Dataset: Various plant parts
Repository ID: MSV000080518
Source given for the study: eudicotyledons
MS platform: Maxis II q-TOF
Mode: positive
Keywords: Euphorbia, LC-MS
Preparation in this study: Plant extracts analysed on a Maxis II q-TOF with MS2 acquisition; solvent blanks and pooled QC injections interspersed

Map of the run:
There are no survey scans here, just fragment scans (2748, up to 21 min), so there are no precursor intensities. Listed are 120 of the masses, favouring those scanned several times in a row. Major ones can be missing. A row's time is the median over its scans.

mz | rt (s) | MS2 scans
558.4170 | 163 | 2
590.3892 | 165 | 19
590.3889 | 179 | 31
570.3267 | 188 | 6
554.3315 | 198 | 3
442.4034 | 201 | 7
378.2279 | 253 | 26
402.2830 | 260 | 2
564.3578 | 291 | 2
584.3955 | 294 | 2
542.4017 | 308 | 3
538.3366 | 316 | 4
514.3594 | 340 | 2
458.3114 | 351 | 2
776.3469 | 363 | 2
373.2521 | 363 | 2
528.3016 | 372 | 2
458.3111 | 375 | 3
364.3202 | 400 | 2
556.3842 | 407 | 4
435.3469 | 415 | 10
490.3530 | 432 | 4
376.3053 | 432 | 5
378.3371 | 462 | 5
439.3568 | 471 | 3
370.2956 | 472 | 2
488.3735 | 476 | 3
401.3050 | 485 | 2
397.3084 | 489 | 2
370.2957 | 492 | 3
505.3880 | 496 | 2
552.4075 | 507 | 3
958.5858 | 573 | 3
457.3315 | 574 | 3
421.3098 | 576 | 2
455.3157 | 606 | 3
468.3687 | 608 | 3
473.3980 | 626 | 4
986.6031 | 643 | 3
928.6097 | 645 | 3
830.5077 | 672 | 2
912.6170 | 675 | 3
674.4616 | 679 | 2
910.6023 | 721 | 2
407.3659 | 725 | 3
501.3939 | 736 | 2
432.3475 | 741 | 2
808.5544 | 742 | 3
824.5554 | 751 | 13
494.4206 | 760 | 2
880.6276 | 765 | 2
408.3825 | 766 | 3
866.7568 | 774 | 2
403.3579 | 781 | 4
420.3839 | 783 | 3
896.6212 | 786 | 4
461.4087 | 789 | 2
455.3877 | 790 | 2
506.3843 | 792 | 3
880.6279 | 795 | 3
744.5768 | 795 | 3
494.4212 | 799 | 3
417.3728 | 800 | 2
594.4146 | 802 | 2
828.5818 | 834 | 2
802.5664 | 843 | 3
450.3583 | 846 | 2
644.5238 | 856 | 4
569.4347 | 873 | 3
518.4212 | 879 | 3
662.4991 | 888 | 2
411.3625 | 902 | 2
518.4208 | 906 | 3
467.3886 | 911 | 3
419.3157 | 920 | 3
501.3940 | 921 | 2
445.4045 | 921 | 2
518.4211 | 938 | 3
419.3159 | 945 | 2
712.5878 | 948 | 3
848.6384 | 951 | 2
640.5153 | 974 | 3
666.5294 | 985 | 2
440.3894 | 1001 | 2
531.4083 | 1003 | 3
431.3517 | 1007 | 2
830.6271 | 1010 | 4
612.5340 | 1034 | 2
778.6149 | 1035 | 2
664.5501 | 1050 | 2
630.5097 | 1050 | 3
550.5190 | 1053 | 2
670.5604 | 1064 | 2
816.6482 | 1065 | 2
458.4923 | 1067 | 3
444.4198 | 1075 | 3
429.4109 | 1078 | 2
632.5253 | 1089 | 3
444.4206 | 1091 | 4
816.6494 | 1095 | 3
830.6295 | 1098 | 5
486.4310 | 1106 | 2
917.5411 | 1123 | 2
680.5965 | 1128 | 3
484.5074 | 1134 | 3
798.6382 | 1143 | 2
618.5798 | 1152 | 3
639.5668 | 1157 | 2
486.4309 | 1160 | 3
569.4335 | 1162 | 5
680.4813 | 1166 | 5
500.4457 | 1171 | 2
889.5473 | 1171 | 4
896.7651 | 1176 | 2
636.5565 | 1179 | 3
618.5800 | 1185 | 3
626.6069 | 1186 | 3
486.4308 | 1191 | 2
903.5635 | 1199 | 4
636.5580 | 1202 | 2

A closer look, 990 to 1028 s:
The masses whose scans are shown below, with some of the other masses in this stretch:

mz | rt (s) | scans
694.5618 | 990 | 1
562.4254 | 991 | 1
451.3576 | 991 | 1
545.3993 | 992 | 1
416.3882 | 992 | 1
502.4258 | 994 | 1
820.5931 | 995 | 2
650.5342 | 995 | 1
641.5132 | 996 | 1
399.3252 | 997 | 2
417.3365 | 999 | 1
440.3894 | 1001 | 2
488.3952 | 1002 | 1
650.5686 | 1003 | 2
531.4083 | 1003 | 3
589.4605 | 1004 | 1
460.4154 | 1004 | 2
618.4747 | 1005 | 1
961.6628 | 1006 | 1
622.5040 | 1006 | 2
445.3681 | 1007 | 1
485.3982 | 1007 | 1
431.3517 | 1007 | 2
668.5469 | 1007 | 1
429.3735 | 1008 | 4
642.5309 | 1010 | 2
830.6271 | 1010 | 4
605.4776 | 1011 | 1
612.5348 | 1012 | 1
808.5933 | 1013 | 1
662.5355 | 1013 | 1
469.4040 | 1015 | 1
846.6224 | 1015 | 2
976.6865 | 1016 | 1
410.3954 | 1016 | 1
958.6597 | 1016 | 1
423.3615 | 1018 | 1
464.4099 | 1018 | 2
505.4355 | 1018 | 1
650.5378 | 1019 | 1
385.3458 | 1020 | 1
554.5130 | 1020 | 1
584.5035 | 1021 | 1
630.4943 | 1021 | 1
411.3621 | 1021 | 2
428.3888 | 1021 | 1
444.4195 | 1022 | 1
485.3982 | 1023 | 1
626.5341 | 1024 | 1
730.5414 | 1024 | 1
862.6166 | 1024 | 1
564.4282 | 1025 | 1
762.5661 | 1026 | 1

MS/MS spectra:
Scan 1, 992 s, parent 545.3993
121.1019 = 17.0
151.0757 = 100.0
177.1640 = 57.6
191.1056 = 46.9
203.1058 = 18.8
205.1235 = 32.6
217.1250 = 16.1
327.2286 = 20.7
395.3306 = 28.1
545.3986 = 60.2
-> Fragments with one fitting formula: 151.0757 C9H11O2+. No formula scored well. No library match.

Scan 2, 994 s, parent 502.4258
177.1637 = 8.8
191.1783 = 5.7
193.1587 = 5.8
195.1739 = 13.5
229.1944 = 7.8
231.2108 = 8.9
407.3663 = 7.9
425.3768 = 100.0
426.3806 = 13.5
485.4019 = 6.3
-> Likely formula C32H52O3 ([M+NH4]+, ion C32H56NO3+). (p = 0.94).
Fragment ions: 425.3768 C30H49O+ loss of C2H7NO2; 407.3663 C30H47+; 231.2108 C17H27+; 229.1944 C17H25+; 195.1739 C13H23O+; 193.1587 C13H21O+; 177.1637 C13H21+

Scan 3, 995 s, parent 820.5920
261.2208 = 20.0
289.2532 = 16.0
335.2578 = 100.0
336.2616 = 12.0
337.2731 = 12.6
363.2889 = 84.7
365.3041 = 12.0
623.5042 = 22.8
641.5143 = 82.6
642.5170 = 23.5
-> The fragments point to monogalactosyldiacylglycerol: MGDG 18:3_20:3, C47H78O10, [M+NH4]+. Double-bond positions are not determined.
Fragment ions: 641.5143 C41H69O5+; 623.5042 C41H67O4+; 365.3041 C23H41O3+; 363.2889 C23H39O3+; 337.2731 C21H37O3+; 335.2578 C21H35O3+; 289.2532 C20H33O+; 261.2208 C18H29O+

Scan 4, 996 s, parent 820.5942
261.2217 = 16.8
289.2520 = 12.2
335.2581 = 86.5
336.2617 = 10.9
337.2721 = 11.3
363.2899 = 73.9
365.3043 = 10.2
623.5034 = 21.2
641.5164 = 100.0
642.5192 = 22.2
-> Level 4: C47H82NO10+.
Fragment ions: 623.5034 C41H67O4+; 365.3043 C23H41O3+; 363.2899 C23H39O3+; 337.2721 C21H37O3+; 335.2581 C21H35O3+; 289.2520 C20H33O+; 261.2217 C18H29O+

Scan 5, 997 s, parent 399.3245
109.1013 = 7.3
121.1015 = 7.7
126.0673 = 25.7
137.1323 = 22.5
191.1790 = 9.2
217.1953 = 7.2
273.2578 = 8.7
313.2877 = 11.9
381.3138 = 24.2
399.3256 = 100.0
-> The ion is C27H43O2+. (p = 1.00).
Fragment ions: 399.3256 precursor; 381.3138 C27H41O+ loss of H2O; 313.2877 C23H37+ loss of C4H6O2; 273.2578 C20H33+; 217.1953 C16H25+; 191.1790 C14H23+; 137.1323 C10H17+; 109.1013 C8H13+

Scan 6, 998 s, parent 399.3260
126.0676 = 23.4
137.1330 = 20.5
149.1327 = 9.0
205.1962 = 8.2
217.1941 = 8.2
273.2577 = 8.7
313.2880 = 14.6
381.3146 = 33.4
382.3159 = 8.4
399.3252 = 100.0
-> The ion is C27H43O2+. (p = 1.00).
Fragment ions: 399.3252 precursor; 381.3146 C27H41O+ loss of H2O; 313.2880 C23H37+ loss of C4H6O2; 273.2577 C20H33+; 217.1941 C16H25+; 137.1330 C10H17+

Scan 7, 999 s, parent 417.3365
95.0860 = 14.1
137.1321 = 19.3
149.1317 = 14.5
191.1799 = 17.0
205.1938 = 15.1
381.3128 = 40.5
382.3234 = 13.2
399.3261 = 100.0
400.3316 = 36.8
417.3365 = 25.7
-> The ion is C27H45O3+. (p = 1.00).
Fragment ions: 417.3365 precursor; 399.3261 C27H43O2+ loss of H2O; 382.3234 C27H42O+•; 191.1799 C14H23+; 137.1321 C10H17+; 95.0860 C7H11+

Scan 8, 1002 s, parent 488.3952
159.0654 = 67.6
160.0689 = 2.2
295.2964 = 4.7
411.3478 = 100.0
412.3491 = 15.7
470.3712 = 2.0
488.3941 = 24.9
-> Best ion formula, uncertain: C27H54NO6+.
Fragment ions: 488.3941 precursor; 411.3478 C25H47O4+ loss of C2H7NO2; 159.0654 C7H11O4+

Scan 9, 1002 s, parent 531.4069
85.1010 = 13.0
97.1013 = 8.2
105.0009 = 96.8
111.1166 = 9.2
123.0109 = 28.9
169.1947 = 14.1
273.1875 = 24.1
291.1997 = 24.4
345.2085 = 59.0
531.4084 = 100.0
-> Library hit: CCCCCCCCCCCCOC(=O)CCSCCC(=O)OCCCCCCC(O)CCCCC; C30H58O5S; [M+H]+. The spectrum does not place double bonds or branches.
Fragment ions: 531.4084 precursor; 345.2085 C18H33O4S+; 291.1997 C15H31O3S+; 273.1875 C15H29O2S+; 169.1947 C12H25+; 123.0109 C3H7O3S+; 111.1166 C8H15+; 105.0009 C3H5O2S+; 97.1013 C7H13+; 85.1010 C6H13+

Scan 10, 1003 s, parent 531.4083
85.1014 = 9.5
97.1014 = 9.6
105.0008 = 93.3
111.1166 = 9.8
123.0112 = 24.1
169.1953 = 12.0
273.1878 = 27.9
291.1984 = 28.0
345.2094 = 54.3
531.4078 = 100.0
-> [M+H]+ of C30H58O5S; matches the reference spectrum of CCCCCCCCCCCCOC(=O)CCSCCC(=O)OCCCCCCC(O)CCCCC. Branching and double-bond position are not determined by this spectrum.
Fragment ions: 531.4078 precursor; 345.2094 C18H33O4S+; 291.1984 C15H31O3S+; 273.1878 C15H29O2S+; 169.1953 C12H25+; 123.0112 C3H7O3S+; 111.1166 C8H15+; 105.0008 C3H5O2S+; 97.1014 C7H13+; 85.1014 C6H13+

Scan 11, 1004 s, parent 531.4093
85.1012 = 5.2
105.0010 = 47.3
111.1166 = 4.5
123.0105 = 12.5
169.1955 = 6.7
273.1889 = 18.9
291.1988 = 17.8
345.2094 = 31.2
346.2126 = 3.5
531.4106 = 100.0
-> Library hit: CCCCCCCCCCCCOC(=O)CCSCCC(=O)OCCCCCCC(O)CCCCC; C30H58O5S; [M+H]+. The spectrum does not place double bonds or branches.
Fragment ions: 531.4106 precursor; 345.2094 C18H33O4S+; 291.1988 C15H31O3S+; 273.1889 C15H29O2S+; 169.1955 C12H25+; 123.0105 C3H7O3S+; 111.1166 C8H15+; 105.0010 C3H5O2S+; 85.1012 C6H13+

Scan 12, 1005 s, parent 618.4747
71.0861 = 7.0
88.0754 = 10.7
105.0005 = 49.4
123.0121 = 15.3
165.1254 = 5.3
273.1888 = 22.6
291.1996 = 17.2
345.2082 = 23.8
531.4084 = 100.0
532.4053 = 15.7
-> Best ion formula, uncertain: C34H68NO6S+. (p = 0.60).
Fragment ions: 532.4053 C29H58NO5S+ loss of C5H10O; 531.4084 C30H59O5S+ loss of C4H9NO; 345.2082 C18H33O4S+; 291.1996 C15H31O3S+; 273.1888 C15H29O2S+; 105.0005 C3H5O2S+; 88.0754 C4H10NO+; 71.0861 C5H11+

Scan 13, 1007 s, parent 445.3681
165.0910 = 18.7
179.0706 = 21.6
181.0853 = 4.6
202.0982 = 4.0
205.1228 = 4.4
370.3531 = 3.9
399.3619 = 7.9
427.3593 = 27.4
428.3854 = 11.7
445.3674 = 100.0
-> The ion is C29H49O3+. (p = 0.91).
Fragment ions: 445.3674 precursor; 399.3619 C28H47O+ loss of CH2O2; 205.1228 C13H17O2+; 202.0982 C13H14O2+•; 181.0853 C10H13O3+; 179.0706 C10H11O3+; 165.0910 C10H13O2+

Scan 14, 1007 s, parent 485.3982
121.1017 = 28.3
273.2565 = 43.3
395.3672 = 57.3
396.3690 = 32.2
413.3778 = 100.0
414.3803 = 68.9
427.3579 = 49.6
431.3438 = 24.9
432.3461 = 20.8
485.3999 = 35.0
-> The ion is C32H53O3+. (p = 0.92).
Ranked candidates for C32H52O3 [M+H]+: C=C(C)C1CCC2(CO)CCC3(C)C(CCC4C5(C)CCC(OC(C)=O)C(C)(C)C5CCC43C)C12 8%; CC(=O)OC1CCC2(C)C(CCC3(C)C2CCC2C4C5OCC4(CCC5(C)C)CCC23C)C1(C)C 6%; CC(=O)OC1C(=O)CC2(C)C(CCC3(C)C2CCC2C4C(C(C)C)CCC4(C)CCC23C)C1(C)C 3%; none of these 83%
Fragment ions: 485.3999 precursor; 427.3579 C29H47O2+ loss of C3H6O; 413.3778 C29H49O+ loss of C3H4O2; 395.3672 C29H47+ loss of C3H6O3; 273.2565 C20H33+

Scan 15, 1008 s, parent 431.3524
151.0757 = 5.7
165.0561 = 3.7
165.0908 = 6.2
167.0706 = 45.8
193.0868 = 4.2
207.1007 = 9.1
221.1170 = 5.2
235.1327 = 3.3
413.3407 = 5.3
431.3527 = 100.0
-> The ion is C28H47O3+. (p = 0.99).
Fragment ions: 431.3527 precursor; 413.3407 C28H45O2+ loss of H2O; 235.1327 C14H19O3+; 221.1170 C13H17O3+; 207.1007 C12H15O3+; 193.0868 C11H13O3+; 167.0706 C9H11O3+; 165.0908 C10H13O2+; 151.0757 C9H11O2+

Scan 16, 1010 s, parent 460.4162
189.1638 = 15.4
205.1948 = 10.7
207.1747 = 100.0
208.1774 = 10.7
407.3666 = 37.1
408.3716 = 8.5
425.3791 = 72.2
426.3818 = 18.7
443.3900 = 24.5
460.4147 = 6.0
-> Likely formula C30H50O2 ([M+NH4]+, ion C30H54NO2+). (p = 0.99).
Fragment ions: 460.4147 precursor; 443.3900 C30H51O2+ loss of NH3; 425.3791 C30H49O+ loss of H2O + NH3; 407.3666 C30H47+ loss of 2 H2O + NH3; 207.1747 C14H23O+; 205.1948 C15H25+; 189.1638 C14H21+

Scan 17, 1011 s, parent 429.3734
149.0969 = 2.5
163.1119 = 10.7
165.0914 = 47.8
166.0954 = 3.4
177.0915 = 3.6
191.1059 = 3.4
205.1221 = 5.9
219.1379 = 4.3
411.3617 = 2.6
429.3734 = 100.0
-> The ion is C29H49O2+. (p = 0.99). Likely class: Prenol lipids.
Fragment ions: 429.3734 precursor; 411.3617 C29H47O+ loss of H2O; 219.1379 C14H19O2+; 205.1221 C13H17O2+; 191.1059 C12H15O2+; 177.0915 C11H13O2+; 165.0914 C10H13O2+; 163.1119 C11H15O+; 149.0969 C10H13O+

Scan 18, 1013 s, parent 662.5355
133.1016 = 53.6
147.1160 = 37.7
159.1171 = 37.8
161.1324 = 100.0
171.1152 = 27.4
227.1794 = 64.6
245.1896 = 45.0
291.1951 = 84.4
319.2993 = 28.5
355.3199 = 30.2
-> Likely formula C40H68O6 ([M+NH4]+, ion C40H72NO6+). (p = 0.73).
Fragment ions: 355.3199 C22H43O3+; 319.2993 C22H39O+; 291.1951 C18H27O3+; 245.1896 C17H25O+; 227.1794 C17H23+

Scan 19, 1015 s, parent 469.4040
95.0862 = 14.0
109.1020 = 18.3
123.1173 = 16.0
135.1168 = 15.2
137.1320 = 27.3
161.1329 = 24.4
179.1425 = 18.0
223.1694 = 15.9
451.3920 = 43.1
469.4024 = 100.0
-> The ion is C32H53O2+. (p = 1.00).
Ranked candidates for C32H52O2 [M+H]+: lupeol acetate, C=C(C)C1CCC2(C)CCC3(C)C(CCC4C5(C)CCC(OC(C)=O)C(C)(C)C5CCC43C)C12 12%; none of these 88%
Fragment ions: 469.4024 precursor; 451.3920 C32H51O+ loss of H2O; 223.1694 C14H23O2+; 179.1425 C12H19O+; 137.1320 C10H17+; 109.1020 C8H13+; 95.0862 C7H11+

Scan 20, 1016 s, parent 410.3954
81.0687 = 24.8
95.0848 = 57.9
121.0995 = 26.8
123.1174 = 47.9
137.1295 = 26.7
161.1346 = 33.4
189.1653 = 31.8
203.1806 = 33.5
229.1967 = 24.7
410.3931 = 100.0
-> Fragments with one fitting formula: 95.0848 C7H11+. No formula scored well. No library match.

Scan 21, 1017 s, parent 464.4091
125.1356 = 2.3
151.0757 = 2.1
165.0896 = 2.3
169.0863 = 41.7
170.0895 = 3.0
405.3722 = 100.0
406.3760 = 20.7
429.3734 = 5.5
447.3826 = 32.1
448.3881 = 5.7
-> Likely formula C29H50O3 ([M+NH4]+, ion C29H54NO3+). (p = 0.92).
Fragment ions: 447.3826 C29H51O3+ loss of NH3; 429.3734 C29H49O2+ loss of H2O + NH3; 405.3722 C27H49O2+ loss of C2H5NO; 169.0863 C9H13O3+

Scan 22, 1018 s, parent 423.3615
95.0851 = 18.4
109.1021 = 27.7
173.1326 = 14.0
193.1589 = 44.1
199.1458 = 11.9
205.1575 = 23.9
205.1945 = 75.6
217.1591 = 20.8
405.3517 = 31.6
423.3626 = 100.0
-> The ion is C30H47O+. (p = 0.99).
Fragment ions: 423.3626 precursor; 405.3517 C30H45+ loss of H2O; 217.1591 C15H21O+; 205.1945 C15H25+; 193.1589 C13H21O+; 173.1326 C13H17+; 109.1021 C8H13+; 95.0851 C7H11+

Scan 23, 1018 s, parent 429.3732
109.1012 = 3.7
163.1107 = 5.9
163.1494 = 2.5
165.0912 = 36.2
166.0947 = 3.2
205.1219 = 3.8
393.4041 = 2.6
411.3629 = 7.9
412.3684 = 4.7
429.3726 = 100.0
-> The ion is C29H49O2+. (p = 0.97).
Fragment ions: 429.3726 precursor; 412.3684 C29H48O+•; 411.3629 C29H47O+ loss of H2O; 205.1219 C13H17O2+; 165.0912 C10H13O2+; 109.1012 C8H13+

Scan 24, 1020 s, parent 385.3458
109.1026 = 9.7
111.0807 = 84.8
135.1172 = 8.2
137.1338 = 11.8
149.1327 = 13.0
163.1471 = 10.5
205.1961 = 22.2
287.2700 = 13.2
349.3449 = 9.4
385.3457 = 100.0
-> The ion is C27H45O+. May be an in-source fragment. (p = 0.91).
Fragment ions: 385.3457 precursor; 111.0807 C7H11O+

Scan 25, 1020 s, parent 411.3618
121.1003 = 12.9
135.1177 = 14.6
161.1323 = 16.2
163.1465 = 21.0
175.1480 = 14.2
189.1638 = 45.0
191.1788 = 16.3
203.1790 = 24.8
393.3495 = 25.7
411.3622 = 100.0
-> The ion is C29H47O+. (p = 1.00).
Fragment ions: 411.3622 precursor; 191.1788 C14H23+; 189.1638 C14H21+

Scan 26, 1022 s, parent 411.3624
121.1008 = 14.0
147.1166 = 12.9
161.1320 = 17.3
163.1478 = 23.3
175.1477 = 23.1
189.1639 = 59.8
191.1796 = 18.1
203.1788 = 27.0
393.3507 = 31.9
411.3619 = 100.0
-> The ion is C29H47O+. (p = 1.00).
Fragment ions: 411.3619 precursor; 393.3507 C29H45+ loss of H2O; 191.1796 C14H23+; 189.1639 C14H21+

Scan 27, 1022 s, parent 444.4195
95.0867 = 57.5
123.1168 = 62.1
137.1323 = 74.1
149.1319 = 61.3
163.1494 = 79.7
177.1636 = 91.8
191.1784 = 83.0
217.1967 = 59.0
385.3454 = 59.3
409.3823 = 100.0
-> Likely formula C30H50O ([M+NH4]+, ion C30H54NO+). (p = 0.83).
Fragment ions: 409.3823 C30H49+ loss of H2O + NH3; 385.3454 C27H45O+ loss of C3H9N; 191.1784 C14H23+; 177.1636 C13H21+; 137.1323 C10H17+

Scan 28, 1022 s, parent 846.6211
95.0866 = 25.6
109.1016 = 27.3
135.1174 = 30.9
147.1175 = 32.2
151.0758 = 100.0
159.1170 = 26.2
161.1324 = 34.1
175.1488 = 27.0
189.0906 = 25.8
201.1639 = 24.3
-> Fragments with one fitting formula: 151.0758 C9H11O2+, 109.1016 C8H13+. No formula scored well. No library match.

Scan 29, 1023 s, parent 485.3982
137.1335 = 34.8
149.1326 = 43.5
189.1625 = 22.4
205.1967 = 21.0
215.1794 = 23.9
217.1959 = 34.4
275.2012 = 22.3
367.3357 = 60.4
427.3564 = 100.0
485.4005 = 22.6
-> The ion is C32H53O3+. (p = 0.99).
Ranked candidates for C32H52O3 [M+H]+: C=C(C)C1CCC2(CO)CCC3(C)C(CCC4C5(C)CCC(OC(C)=O)C(C)(C)C5CCC43C)C12 7%; CC(=O)OC1CCC2(C)C(CCC3(C)C2CCC2C4C5OCC4(CCC5(C)C)CCC23C)C1(C)C 5%; CC(=O)OC1CCC(C)(C)C2CCC3(C)C(CCC4C5C6OCC5(CCC6(C)C)CCC43C)C12C 3%; none of these 85%
Fragment ions: 485.4005 precursor; 427.3564 C29H47O2+ loss of C3H6O; 367.3357 C27H43+; 275.2012 C18H27O2+; 217.1959 C16H25+; 215.1794 C16H23+

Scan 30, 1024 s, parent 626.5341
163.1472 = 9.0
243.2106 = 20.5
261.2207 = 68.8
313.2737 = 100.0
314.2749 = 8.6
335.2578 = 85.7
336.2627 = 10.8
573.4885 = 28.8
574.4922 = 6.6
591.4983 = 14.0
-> Best ion formula, uncertain: C37H72NO6+.
Fragment ions: 591.4983 C37H67O5+ loss of H2O + NH3; 573.4885 C37H65O4+ loss of 2 H2O + NH3; 335.2578 C21H35O3+; 313.2737 C19H37O3+; 261.2207 C18H29O+; 243.2106 C18H27+

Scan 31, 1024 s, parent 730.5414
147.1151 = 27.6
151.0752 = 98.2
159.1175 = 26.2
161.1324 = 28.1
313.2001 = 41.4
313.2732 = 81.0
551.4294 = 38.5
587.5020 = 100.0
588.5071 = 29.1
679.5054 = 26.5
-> No formula scored well. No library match.

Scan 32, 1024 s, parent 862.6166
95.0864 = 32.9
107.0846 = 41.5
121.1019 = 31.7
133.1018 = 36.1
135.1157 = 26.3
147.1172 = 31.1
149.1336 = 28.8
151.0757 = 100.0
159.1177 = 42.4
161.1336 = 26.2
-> Fragments with one fitting formula: 151.0757 C9H11O2+. No formula scored well. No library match.

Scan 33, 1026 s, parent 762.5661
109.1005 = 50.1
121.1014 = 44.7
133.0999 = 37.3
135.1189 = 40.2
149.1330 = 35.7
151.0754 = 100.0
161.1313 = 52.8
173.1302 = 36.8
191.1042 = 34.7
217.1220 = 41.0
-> Fragments with one fitting formula: 109.1005 C8H13+. No formula scored well. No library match.

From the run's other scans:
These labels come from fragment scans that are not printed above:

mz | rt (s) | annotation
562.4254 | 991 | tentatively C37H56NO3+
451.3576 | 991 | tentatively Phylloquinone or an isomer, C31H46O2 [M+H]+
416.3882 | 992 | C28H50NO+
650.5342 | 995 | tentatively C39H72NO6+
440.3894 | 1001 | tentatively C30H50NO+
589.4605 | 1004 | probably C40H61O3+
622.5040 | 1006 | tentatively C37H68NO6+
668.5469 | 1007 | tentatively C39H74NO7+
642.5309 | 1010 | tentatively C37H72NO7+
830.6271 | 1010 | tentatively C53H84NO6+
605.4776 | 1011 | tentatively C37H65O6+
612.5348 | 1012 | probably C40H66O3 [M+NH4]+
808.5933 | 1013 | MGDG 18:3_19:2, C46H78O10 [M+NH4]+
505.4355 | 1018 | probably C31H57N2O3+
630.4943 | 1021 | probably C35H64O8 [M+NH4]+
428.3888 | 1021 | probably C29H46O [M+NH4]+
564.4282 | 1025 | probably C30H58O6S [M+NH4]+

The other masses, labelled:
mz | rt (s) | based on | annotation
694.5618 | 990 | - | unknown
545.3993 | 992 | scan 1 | unknown
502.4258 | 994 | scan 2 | probably C32H52O3 [M+NH4]+
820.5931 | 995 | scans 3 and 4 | MGDG 18:3_20:3, C47H78O10 [M+NH4]+
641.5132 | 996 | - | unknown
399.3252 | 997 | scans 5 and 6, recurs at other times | C27H43O2+ (perhaps background, or a peak's tail)
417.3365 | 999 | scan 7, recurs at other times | C27H45O3+ (perhaps background, or a peak's tail)
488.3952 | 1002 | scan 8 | tentatively C27H54NO6+
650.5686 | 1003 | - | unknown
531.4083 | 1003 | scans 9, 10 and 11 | putatively CCCCCCCCCCCCOC(=O)CCSCCC(=O)OCCCCCCC(O)CCCCC or an isomer, C30H58O5S [M+H]+, usually a lab contaminant
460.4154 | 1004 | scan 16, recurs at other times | probably C30H50O2 [M+NH4]+ (perhaps background, or a peak's tail)
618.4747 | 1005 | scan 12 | tentatively C34H68NO6S+
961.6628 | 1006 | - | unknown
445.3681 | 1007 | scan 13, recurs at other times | C29H49O3+ (perhaps background, or a peak's tail)
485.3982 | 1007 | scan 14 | C32H53O3+
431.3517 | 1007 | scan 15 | C28H47O3+
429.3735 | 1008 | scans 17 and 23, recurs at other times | C29H49O2+ (perhaps background, or a peak's tail)
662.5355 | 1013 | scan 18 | probably C40H68O6 [M+NH4]+
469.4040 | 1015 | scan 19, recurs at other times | C32H53O2+ (perhaps background, or a peak's tail)
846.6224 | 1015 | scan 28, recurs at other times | unknown (perhaps background, or a peak's tail)
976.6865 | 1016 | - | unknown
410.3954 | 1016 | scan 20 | unknown
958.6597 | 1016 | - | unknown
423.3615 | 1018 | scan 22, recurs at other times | C30H47O+ (perhaps background, or a peak's tail)
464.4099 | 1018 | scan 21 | probably C29H50O3 [M+NH4]+
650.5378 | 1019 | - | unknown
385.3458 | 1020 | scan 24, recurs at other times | probably C27H45O+ (perhaps background, or a peak's tail)
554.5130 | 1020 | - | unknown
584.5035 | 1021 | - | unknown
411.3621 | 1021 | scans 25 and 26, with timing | probably [M+H]+ of the molecule that gives 428.3888 (C29H46O)
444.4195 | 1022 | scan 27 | probably C30H50O [M+NH4]+
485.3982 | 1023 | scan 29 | C32H53O3+
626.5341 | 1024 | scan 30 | tentatively C37H72NO6+
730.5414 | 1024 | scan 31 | unknown
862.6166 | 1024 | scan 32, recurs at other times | unknown (perhaps background, or a peak's tail)
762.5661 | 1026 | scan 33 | unknown

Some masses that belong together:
- At 1021 s, 2 masses probably come from one molecule, C29H46O: 428.3888 [M+NH4]+ and 411.3621 [M+H]+.